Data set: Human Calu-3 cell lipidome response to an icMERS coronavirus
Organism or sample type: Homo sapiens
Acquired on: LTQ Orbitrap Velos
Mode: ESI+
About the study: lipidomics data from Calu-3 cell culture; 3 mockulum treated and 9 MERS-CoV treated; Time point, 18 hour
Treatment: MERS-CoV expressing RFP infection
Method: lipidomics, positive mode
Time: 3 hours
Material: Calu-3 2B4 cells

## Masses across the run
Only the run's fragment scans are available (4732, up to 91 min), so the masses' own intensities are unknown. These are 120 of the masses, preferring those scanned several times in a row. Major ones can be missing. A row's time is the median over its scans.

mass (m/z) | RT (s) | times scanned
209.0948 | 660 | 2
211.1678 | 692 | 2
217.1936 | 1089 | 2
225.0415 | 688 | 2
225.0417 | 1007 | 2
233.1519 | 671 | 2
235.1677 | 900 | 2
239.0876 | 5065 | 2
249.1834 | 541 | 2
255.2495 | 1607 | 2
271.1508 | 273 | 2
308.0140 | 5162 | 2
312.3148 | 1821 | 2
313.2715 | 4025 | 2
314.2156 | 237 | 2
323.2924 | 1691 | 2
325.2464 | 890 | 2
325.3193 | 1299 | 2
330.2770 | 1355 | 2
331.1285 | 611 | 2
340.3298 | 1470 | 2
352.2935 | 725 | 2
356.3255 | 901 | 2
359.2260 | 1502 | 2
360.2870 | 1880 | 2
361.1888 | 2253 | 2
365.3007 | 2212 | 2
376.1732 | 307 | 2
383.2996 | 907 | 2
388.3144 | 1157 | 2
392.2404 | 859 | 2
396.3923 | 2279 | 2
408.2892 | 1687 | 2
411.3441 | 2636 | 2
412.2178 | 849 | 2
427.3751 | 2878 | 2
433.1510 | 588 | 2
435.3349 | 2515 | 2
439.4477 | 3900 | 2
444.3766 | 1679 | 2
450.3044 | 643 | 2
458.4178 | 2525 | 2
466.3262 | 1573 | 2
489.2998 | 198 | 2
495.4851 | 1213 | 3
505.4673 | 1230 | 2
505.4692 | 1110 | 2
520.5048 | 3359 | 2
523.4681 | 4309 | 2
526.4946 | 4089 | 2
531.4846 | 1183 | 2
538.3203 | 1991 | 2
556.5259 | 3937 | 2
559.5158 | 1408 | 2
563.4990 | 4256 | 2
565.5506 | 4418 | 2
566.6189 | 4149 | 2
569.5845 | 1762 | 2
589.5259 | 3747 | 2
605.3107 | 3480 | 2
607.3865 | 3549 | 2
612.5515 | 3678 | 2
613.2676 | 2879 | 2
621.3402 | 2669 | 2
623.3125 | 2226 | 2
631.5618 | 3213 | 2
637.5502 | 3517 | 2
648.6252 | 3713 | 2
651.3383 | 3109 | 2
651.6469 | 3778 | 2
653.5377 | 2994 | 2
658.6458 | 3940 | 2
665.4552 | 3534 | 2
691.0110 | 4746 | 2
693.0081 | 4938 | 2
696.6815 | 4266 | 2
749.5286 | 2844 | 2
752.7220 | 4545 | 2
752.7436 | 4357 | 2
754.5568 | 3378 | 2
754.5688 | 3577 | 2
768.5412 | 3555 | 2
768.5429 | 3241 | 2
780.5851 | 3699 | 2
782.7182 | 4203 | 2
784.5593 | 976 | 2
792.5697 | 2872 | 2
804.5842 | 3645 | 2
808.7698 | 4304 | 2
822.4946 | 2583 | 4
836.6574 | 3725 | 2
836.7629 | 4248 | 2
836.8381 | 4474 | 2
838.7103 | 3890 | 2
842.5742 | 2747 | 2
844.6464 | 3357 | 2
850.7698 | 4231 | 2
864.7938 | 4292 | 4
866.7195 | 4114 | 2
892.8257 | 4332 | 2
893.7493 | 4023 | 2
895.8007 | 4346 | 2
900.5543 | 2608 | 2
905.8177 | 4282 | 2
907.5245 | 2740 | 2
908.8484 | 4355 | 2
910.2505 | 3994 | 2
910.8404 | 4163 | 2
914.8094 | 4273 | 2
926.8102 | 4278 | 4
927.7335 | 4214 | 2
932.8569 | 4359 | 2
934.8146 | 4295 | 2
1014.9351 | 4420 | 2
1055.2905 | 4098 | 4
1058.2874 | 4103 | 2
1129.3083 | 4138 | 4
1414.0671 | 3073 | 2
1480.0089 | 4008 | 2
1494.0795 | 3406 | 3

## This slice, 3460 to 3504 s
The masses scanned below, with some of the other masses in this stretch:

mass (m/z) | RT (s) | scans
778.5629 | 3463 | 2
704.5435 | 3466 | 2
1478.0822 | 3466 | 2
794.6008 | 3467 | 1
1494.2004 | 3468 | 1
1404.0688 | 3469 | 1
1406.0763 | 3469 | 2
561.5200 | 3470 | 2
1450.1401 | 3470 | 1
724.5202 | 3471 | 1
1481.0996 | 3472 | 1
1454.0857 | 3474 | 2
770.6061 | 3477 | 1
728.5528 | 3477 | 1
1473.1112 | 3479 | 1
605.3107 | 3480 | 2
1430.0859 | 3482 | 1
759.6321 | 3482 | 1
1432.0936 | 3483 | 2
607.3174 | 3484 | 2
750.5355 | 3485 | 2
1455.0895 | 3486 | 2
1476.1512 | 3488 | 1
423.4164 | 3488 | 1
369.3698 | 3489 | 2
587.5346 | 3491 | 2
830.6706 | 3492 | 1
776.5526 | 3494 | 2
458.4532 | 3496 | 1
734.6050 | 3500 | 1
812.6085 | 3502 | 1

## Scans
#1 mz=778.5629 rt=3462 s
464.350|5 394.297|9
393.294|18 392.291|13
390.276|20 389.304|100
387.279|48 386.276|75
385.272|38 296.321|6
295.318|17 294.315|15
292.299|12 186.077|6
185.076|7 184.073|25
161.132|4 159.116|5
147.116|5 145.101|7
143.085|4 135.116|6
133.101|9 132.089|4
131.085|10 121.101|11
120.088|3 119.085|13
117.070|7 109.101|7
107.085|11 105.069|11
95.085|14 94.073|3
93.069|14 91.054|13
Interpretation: By mass alone: 147.116 C11H15+, 145.101 C11H13+, 135.116 C10H15+, 133.101 C10H13+, 131.085 C10H11+, 121.101 C9H13+, 119.085 C9H11+, 117.070 C9H9+, 109.101 C8H13+, 107.085 C8H11+, 105.069 C8H9+, 95.085 C7H11+, 93.069 C7H9+, 91.054 C7H7+.

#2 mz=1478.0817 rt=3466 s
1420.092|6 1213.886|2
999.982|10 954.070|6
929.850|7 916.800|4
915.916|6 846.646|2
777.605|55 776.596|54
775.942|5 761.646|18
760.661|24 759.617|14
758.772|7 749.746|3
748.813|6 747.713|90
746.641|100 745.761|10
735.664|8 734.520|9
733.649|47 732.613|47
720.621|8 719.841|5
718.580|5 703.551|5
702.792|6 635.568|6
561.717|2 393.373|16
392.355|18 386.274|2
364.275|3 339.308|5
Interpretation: Best ion formula, uncertain: C82H156N2NaO14P2+. Another ion of the same compound would help confirm this. Much of the strong signal is not assigned to this ion.

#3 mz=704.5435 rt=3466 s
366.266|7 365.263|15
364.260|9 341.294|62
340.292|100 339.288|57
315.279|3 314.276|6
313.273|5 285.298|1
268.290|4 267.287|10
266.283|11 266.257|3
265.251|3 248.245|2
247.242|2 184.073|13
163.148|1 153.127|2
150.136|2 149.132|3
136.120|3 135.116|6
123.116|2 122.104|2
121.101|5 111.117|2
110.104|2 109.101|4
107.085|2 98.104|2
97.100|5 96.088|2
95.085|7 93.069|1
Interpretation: Best ion formula, uncertain: C39H77NO7P+. The selected precursor is its M+2 isotope peak.

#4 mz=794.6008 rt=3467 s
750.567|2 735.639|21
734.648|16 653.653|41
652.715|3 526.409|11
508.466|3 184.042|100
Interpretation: Best ion formula, uncertain: C46H85NO7P+. This scan alone may not settle the call.

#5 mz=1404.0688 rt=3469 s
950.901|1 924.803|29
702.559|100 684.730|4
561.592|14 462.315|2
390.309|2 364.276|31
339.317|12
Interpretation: The ion is C78H153N2O14P2+. Another ion of the same compound would help confirm this. Much of the strong signal is not assigned to this ion.

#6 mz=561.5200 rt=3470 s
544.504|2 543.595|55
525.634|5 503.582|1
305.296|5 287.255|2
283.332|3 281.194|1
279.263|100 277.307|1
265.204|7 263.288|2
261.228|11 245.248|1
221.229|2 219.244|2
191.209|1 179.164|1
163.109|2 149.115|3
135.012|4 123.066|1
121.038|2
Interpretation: Best ion formula, uncertain: C37H69O3+. This scan alone may not settle the call. Much of the strong signal is not assigned to this ion.

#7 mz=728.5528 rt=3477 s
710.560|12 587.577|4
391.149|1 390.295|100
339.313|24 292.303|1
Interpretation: Best ion formula, uncertain: C41H79NO7P+. This scan alone may not settle the call.

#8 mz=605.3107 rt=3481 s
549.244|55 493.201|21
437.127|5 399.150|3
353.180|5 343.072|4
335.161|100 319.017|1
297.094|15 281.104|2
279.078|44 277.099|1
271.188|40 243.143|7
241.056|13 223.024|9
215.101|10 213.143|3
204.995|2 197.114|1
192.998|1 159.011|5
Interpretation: The ion is C33H51O6P2+. This scan alone may not settle the call.

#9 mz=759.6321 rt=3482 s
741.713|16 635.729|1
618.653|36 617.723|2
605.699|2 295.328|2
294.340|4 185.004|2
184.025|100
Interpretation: Best ion formula, uncertain: C43H88N2O6P+. This scan alone may not settle the call.

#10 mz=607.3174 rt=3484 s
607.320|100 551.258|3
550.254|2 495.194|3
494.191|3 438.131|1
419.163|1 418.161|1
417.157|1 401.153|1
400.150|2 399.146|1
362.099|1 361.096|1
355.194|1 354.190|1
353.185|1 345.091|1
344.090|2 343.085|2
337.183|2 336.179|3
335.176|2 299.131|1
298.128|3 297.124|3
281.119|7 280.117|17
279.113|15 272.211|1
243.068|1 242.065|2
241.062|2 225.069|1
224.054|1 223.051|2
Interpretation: Best ion formula, uncertain: C33H51O6P2+. The selected precursor is its M+2 isotope peak.

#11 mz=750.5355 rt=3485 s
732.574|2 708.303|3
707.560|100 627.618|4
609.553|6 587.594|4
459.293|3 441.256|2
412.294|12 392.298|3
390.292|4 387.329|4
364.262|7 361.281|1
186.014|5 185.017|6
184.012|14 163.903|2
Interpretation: The ion is C41H78NNaO7P+. This scan alone may not settle the call. Much of the strong signal is not assigned to this ion.

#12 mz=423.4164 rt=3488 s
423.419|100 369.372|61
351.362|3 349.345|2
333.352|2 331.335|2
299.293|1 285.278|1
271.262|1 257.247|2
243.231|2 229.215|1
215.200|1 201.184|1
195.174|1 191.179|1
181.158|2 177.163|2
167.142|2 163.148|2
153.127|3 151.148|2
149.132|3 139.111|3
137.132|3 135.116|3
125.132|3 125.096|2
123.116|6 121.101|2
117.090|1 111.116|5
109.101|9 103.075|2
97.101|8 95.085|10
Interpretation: Candidate ion formulas, none certain: C28H55O2+ 0.90. Top candidate: [M+H]+ of C28H54O2. If C28H55O2+: fragment formulas: 369.372 C24H49O2+, 351.362 C24H47O+, 153.127 C10H17O+, 149.132 C11H17+, 139.111 C9H15O+, 137.132 C10H17+, 135.116 C10H15+, 125.132 C9H17+, 123.116 C9H15+, 111.116 C8H15+, 109.101 C8H13+, 97.101 C7H13+, 95.085 C7H11+.

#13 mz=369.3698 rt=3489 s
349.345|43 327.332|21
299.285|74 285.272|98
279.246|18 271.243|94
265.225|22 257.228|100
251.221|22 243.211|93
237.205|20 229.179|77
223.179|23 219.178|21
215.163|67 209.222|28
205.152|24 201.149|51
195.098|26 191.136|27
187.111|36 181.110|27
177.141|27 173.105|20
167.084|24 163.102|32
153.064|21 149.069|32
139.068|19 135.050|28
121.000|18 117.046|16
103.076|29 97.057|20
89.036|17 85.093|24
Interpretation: Best ion formula, uncertain: C24H49O2+. This scan alone may not settle the call. Much of the strong signal is not assigned to this ion.

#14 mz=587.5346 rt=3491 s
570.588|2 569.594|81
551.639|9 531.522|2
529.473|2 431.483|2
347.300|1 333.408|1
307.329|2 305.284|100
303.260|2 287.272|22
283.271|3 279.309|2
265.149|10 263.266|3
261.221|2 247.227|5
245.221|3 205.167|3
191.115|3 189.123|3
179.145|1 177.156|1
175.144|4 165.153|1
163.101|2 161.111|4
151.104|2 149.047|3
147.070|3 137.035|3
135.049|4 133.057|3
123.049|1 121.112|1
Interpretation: Best ion formula, uncertain: C39H71O3+. This scan alone may not settle the call.
Fragment ions: m/z 287.272 C21H35+; m/z 305.284 C21H37O+

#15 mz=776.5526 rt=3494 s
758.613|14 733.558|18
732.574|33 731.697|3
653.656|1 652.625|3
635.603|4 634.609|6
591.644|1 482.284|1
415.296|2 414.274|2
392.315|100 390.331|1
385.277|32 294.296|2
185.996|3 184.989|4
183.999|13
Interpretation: Best ion formula, uncertain: C45H79NO7P+. This scan alone may not settle the call.

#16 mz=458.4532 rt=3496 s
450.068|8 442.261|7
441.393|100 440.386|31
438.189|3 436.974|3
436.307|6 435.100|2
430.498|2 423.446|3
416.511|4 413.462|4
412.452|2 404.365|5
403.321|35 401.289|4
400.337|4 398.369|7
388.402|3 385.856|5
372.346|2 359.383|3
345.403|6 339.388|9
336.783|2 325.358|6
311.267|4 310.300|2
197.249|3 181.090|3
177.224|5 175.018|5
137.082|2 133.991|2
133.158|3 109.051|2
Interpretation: Best ion formula, uncertain: C28H60NO3+. This scan alone may not settle the call. Much of the strong signal is not assigned to this ion.

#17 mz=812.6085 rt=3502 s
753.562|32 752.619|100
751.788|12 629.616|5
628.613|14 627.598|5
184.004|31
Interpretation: The ion is C46H87NO8P+.

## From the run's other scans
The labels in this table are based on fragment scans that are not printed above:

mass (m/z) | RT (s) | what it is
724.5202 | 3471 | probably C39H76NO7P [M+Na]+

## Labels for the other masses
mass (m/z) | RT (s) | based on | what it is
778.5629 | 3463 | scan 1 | unlabelled
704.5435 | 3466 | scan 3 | perhaps an isotope peak of C39H77NO7P+
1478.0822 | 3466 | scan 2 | tentatively C82H156N2NaO14P2+ (the spectrum may be mixed)
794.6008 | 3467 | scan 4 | tentatively C46H85NO7P+
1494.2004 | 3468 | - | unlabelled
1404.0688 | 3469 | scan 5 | probably C78H153N2O14P2+ (the spectrum may be mixed)
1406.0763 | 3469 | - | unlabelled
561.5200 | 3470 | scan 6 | tentatively C37H69O3+ (the spectrum may be mixed)
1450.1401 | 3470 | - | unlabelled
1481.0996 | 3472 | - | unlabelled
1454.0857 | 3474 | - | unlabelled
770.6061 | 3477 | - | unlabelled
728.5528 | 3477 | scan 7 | tentatively C41H79NO7P+
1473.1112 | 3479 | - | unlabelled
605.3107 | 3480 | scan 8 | probably C33H51O6P2+
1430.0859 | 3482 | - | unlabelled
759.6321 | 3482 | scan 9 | tentatively C43H88N2O6P+
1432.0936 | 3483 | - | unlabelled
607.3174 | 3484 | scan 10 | perhaps an isotope peak of C33H51O6P2+
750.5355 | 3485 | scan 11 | probably C41H78NNaO7P+ (the spectrum may be mixed)
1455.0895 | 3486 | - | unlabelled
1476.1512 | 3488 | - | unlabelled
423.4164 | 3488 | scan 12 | unlabelled
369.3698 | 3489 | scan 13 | tentatively C24H49O2+ (the spectrum may be mixed)
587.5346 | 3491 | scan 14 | tentatively C39H71O3+
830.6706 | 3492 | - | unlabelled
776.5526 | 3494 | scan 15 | tentatively C45H79NO7P+
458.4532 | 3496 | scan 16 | tentatively C28H60NO3+ (the spectrum may be mixed)
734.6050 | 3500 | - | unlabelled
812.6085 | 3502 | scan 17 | probably C46H87NO8P+